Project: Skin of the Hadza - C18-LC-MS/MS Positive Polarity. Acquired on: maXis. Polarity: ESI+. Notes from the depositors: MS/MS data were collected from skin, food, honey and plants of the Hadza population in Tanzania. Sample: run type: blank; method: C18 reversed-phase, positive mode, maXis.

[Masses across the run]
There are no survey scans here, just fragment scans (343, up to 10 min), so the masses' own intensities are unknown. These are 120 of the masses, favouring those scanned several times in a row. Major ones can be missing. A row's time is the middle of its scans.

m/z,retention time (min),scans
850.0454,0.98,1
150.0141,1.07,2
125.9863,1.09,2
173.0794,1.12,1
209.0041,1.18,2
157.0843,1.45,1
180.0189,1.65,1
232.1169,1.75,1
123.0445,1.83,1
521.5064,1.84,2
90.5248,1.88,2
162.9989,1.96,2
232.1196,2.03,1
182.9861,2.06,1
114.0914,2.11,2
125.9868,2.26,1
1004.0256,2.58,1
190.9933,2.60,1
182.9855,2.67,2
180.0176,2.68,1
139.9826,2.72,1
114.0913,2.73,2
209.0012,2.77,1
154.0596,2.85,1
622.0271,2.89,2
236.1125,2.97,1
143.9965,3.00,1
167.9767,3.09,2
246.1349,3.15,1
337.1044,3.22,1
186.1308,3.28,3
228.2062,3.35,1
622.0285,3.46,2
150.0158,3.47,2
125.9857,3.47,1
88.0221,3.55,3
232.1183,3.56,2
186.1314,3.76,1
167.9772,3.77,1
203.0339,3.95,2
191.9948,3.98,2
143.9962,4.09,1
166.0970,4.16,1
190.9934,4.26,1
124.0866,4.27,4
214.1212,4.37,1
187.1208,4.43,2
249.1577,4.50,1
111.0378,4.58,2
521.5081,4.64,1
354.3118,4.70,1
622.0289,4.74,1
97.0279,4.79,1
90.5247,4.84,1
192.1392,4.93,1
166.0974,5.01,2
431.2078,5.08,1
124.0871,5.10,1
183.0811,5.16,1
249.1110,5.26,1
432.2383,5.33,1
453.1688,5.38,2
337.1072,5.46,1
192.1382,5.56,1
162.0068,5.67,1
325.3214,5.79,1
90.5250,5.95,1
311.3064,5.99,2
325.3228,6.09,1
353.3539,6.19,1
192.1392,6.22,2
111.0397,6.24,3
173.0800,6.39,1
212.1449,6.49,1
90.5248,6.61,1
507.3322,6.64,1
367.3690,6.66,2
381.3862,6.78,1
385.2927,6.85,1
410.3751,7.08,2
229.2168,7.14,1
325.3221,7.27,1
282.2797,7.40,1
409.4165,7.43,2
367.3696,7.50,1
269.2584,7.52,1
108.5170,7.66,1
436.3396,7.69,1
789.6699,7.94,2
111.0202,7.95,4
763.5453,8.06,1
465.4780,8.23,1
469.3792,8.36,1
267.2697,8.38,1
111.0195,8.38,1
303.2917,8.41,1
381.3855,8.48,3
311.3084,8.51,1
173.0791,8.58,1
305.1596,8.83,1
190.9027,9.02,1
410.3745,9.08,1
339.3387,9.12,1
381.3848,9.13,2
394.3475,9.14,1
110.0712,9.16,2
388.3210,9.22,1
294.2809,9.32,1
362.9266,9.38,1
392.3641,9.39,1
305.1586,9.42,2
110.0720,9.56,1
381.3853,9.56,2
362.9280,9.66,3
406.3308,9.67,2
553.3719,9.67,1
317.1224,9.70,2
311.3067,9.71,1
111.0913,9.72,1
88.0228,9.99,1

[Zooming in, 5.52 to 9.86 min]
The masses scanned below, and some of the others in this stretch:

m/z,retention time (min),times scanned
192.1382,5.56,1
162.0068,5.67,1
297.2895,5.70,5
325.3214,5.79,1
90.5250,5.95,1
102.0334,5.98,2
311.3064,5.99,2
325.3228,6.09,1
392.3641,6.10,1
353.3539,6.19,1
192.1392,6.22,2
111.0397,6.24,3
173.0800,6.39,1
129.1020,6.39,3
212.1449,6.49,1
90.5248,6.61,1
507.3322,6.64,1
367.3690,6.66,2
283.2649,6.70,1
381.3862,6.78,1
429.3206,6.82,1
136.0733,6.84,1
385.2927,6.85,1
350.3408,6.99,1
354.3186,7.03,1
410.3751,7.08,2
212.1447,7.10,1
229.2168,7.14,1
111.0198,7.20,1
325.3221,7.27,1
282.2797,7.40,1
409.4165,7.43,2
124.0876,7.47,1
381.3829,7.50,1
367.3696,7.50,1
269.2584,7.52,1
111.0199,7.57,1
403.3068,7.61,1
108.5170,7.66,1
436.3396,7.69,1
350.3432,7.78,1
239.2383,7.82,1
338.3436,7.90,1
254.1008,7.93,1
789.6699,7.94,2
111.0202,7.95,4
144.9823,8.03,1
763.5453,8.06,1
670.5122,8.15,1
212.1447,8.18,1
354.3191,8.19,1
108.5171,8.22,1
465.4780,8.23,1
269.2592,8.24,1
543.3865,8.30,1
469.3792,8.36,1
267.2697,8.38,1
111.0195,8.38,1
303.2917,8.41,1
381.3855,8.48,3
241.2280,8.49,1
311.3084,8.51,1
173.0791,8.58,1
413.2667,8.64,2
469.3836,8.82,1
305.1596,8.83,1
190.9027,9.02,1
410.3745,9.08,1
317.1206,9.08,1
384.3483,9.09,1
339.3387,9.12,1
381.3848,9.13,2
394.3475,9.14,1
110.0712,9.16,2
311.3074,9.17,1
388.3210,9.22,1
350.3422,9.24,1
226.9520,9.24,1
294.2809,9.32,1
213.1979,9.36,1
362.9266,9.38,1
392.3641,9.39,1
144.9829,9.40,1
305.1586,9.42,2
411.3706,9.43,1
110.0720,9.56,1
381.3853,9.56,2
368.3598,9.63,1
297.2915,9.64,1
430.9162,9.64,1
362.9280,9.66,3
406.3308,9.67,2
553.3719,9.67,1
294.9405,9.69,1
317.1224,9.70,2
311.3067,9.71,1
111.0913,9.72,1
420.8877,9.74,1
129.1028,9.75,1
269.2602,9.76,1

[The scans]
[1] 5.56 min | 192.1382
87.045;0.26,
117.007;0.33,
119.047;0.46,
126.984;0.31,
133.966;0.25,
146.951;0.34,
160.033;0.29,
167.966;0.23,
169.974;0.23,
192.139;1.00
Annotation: The ion is C12H18NO+. A better scan would help confirm this. Some main peaks are unassigned, so the spectrum may be mixed.

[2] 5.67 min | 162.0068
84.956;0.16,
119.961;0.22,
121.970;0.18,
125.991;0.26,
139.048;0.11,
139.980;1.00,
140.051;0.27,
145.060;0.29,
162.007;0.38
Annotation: Precursor loses C3H6 to 119.961.

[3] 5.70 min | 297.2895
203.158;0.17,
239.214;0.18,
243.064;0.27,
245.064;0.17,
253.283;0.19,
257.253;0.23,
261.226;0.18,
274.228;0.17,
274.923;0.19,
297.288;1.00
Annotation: Best ion formula, uncertain: C18H37N2O+. A better scan would help confirm this. Some main peaks are unassigned, so the spectrum may be mixed.

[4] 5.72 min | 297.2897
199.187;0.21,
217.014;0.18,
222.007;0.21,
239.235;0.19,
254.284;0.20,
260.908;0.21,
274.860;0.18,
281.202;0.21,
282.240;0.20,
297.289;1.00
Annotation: Best ion formula, uncertain: C18H37N2O+. A better scan would help confirm this. Some main peaks are unassigned, so the spectrum may be mixed.

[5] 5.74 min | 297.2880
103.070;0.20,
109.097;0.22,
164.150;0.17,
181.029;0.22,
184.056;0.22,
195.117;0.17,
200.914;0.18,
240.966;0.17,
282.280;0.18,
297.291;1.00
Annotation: Best ion formula, uncertain: C18H37N2O+. A better scan would help confirm this. Some main peaks are unassigned, so the spectrum may be mixed.

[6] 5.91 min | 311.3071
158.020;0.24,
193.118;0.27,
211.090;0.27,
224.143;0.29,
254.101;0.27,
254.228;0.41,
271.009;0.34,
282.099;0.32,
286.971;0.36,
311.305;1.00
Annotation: Best ion formula, uncertain: C19H39N2O+. A better scan would help confirm this. Some main peaks are unassigned, so the spectrum may be mixed.

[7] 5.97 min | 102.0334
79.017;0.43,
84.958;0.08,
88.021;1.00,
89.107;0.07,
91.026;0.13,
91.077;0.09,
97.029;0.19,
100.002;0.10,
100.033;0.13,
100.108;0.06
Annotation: No confident match or formula.

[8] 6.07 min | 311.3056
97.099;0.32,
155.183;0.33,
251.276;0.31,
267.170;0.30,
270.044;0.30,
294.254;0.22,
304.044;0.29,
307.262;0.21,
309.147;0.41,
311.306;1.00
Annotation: Best ion formula, uncertain: C19H39N2O+. A better scan would help confirm this. Some main peaks are unassigned, so the spectrum may be mixed.

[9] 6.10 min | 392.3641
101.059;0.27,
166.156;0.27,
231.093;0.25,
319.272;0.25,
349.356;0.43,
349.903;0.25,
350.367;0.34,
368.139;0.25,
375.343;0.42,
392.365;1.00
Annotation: Precursor loses HNCO to 349.356.

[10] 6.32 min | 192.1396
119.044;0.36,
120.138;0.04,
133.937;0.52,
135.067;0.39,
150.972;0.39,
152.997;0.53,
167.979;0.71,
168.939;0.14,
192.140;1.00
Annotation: Best ion formula, uncertain: C12H18NO+. A better scan would help confirm this.

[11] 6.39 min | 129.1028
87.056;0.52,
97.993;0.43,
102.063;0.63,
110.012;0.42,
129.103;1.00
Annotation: C6H13N2O+; most likely C6H12N2O as [M+H]+. No structure assigned.

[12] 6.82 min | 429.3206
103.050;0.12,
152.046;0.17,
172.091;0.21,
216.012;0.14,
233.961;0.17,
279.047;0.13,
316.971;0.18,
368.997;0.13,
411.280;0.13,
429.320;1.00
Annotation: The ion is C22H46NaO6+. Another ion of the same compound would help confirm this.

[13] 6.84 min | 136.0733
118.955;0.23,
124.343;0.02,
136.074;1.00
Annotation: Best ion formula, uncertain: C6H11NNaO+. A better scan would help confirm this.

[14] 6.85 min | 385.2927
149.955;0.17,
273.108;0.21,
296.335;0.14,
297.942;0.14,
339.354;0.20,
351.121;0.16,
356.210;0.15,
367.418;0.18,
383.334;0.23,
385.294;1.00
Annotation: Best ion formula, uncertain: C20H42NaO5+. Another ion of the same compound would help confirm this. Some main peaks are unassigned, so the spectrum may be mixed.

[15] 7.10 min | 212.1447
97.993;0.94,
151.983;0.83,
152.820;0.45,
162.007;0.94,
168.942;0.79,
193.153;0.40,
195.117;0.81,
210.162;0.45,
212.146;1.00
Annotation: Best ion formula, uncertain: C15H18N+. A better scan would help confirm this. Some main peaks are unassigned, so the spectrum may be mixed.

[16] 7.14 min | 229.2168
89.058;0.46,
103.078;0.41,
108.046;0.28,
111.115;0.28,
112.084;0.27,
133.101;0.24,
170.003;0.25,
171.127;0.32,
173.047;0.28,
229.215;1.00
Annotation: C14H29O2+; most likely C14H28O2 as [M+H]+. No structure assigned. Some main peaks are unassigned, so the spectrum may be mixed.

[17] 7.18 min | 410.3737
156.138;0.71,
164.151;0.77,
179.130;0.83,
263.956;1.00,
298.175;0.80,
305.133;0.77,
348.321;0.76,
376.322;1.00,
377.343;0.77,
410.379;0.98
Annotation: Not annotated.

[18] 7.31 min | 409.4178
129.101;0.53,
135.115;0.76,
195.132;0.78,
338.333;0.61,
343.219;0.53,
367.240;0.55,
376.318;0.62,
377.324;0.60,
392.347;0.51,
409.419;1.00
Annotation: Unknown.

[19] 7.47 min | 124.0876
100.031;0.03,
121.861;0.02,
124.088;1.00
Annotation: Best ion formula, uncertain: C6H10N3+. A better scan would help confirm this.

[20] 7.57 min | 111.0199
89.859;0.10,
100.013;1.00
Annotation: Best ion formula, uncertain: C2H8O3P+. A better scan would help confirm this.

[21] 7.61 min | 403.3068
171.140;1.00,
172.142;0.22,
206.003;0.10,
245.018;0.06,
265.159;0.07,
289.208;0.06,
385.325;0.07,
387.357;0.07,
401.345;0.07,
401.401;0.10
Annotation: Best ion formula, uncertain: C22H43O6+. Some main peaks are unassigned, so the spectrum may be mixed.

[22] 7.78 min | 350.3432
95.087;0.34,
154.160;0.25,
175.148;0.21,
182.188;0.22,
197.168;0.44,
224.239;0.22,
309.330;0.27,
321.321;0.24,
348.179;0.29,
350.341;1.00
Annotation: No confident match or formula.

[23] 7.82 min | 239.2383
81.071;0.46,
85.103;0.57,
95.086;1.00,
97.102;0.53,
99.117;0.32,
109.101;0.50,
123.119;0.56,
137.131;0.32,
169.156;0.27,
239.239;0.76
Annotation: Best ion formula, uncertain: C16H31O+.

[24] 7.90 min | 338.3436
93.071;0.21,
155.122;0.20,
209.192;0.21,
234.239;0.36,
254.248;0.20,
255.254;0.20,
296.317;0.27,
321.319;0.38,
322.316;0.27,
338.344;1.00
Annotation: Best ion formula, uncertain: C22H44NO+. Some main peaks are unassigned, so the spectrum may be mixed.

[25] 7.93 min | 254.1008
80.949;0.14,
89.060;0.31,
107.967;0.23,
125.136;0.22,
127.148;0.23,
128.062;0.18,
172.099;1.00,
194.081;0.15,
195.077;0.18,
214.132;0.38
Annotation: No annotation.

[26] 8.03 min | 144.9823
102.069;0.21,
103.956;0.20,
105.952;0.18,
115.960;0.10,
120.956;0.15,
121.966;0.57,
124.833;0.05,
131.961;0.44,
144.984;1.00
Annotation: Reads as iron adduct ion (FeC3H7NO2+). Confidence 0.95.

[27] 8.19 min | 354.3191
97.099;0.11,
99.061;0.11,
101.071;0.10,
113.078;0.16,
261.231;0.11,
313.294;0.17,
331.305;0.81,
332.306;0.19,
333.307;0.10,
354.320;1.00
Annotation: Unassigned.

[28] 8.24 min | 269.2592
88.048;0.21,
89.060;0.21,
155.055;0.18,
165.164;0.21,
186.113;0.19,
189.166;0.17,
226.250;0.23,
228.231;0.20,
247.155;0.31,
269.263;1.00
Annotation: Unassigned.

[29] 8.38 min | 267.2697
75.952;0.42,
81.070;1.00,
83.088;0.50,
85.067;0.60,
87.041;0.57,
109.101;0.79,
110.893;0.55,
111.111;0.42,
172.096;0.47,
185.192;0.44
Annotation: The ion is C18H35O+. Some main peaks are unassigned, so the spectrum may be mixed.

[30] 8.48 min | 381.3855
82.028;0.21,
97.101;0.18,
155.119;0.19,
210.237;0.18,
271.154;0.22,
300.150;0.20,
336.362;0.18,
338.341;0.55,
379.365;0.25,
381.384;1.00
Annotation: Best ion formula, uncertain: C24H49N2O+.

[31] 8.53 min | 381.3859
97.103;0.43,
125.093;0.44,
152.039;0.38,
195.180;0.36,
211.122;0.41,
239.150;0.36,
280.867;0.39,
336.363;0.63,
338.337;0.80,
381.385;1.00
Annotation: Precursor loses CH3NO to 336.363.

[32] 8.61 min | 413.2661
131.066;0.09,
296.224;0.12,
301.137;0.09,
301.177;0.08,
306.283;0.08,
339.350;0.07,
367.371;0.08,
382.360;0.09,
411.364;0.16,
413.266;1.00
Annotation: The ion is C24H38NaO4+. Another ion of the same compound would help confirm this.

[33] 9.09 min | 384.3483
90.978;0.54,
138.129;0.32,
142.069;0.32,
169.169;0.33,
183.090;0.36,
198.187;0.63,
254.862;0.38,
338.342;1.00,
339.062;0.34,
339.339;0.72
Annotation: The ion is C23H46NO3+. Some main peaks are unassigned, so the spectrum may be mixed.

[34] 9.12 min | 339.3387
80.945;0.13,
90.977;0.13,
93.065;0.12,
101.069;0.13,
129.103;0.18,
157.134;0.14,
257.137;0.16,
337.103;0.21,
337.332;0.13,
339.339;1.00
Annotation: No confident match or formula.

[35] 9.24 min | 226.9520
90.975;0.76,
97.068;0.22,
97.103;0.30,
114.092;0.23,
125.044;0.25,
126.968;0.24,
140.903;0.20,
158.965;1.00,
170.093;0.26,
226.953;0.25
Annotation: Reads as salt cluster ion. A better scan would help confirm this. Confidence 0.78.

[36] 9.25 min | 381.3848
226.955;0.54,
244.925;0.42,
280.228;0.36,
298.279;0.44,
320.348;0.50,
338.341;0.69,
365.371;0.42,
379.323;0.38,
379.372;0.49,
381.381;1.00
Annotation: Unassigned.

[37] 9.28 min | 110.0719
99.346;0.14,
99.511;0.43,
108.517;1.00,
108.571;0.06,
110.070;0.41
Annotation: Best ion formula, uncertain: C5H8N3+. A better scan would help confirm this. Some main peaks are unassigned, so the spectrum may be mixed.

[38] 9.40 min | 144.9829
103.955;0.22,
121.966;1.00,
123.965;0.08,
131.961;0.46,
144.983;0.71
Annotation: Reads as iron adduct ion (FeC3H7NO2+). A better scan would help confirm this. Confidence 0.93.

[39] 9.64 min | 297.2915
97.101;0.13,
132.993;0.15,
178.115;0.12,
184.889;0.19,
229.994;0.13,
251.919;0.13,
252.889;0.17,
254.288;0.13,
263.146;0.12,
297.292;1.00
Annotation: No annotation.

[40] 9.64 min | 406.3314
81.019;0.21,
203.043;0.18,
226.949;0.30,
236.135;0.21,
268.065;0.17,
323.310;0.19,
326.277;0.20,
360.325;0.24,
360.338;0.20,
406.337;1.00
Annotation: Precursor loses CH2O2 to 360.325.

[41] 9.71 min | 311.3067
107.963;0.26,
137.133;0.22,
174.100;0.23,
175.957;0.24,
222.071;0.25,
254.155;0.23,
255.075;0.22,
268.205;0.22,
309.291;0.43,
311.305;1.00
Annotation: Best ion formula, uncertain: C19H39N2O+. Some main peaks are unassigned, so the spectrum may be mixed.

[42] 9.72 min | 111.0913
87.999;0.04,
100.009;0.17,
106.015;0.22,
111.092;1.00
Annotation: Best ion formula, uncertain: C6H11N2+. A better scan would help confirm this.

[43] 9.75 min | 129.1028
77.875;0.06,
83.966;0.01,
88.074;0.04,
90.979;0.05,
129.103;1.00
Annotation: Best ion formula, uncertain: C6H13N2O+.

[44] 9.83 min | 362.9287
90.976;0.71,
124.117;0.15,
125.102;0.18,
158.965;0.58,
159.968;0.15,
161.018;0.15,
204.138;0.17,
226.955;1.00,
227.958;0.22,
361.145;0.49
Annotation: Reads as salt cluster ion. A better scan would help confirm this. Confidence 0.74.

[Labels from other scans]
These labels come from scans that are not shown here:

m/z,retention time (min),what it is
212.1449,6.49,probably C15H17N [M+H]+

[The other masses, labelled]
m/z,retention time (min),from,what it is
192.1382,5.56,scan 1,probably C12H18NO+ (the spectrum may be mixed)
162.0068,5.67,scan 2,no label
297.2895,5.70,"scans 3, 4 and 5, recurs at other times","tentatively C18H37N2O+ (the spectrum may be mixed) (perhaps background, or a peak's tail)"
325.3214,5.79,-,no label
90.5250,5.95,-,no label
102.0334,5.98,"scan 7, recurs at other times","no label (perhaps background, or a peak's tail)"
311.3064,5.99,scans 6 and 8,tentatively C19H39N2O+ (the spectrum may be mixed)
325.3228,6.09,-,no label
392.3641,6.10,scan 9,no label
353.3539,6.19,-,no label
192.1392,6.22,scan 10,tentatively C12H18NO+
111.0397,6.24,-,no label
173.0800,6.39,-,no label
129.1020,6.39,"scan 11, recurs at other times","probably C6H12N2O [M+H]+ (perhaps background, or a peak's tail)"
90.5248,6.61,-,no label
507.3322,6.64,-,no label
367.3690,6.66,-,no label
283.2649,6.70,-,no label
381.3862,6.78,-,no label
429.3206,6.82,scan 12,probably C22H46NaO6+
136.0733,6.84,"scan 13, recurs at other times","tentatively C6H11NNaO+ (perhaps background, or a peak's tail)"
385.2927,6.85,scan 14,tentatively C20H42NaO5+ (the spectrum may be mixed)
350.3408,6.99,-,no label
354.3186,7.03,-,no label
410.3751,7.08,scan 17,no label
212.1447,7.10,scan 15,tentatively C15H18N+ (the spectrum may be mixed)
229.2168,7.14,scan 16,probably C14H28O2 [M+H]+ (the spectrum may be mixed)
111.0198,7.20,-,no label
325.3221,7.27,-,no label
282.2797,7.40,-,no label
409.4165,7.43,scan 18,no label
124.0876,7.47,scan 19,tentatively C6H10N3+
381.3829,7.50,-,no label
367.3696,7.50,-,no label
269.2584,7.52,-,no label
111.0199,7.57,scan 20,tentatively C2H8O3P+
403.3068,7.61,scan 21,tentatively C22H43O6+ (the spectrum may be mixed)
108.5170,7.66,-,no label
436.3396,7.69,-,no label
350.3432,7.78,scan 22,no label
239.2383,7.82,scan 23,tentatively C16H31O+
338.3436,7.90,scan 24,tentatively C22H44NO+ (the spectrum may be mixed)
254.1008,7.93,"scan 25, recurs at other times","no label (perhaps background, or a peak's tail)"
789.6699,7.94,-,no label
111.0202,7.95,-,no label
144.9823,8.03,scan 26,probably an iron adduct ion
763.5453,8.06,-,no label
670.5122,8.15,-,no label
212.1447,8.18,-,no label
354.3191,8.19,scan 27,no label
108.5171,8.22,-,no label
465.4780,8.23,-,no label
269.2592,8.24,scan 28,no label
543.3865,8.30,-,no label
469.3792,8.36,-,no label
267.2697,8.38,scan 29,probably C18H35O+ (the spectrum may be mixed)
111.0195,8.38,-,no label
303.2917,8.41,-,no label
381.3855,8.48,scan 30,tentatively C24H49N2O+
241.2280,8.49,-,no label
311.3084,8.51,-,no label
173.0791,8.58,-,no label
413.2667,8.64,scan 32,probably C24H38NaO4+
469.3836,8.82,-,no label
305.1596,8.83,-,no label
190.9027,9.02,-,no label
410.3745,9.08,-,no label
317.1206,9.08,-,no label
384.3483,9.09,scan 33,probably C23H46NO3+ (the spectrum may be mixed)
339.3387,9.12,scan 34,no label
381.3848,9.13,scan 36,no label
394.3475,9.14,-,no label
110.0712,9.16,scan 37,tentatively C5H8N3+ (the spectrum may be mixed)
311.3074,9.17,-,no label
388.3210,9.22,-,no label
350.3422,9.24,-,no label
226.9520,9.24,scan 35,probably a salt cluster ion
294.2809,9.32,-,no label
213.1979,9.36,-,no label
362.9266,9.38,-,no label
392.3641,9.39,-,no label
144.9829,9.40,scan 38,probably an iron adduct ion
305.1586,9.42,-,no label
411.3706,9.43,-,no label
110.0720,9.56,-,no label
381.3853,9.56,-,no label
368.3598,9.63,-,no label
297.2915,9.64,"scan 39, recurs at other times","no label (perhaps background, or a peak's tail)"
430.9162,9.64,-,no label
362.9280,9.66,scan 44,probably a salt cluster ion
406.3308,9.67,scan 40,no label
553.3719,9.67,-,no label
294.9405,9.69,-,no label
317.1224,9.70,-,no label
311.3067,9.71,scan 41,tentatively C19H39N2O+ (the spectrum may be mixed)
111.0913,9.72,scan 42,tentatively C6H11N2+
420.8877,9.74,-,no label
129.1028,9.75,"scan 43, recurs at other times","tentatively C6H13N2O+ (perhaps background, or a peak's tail)"
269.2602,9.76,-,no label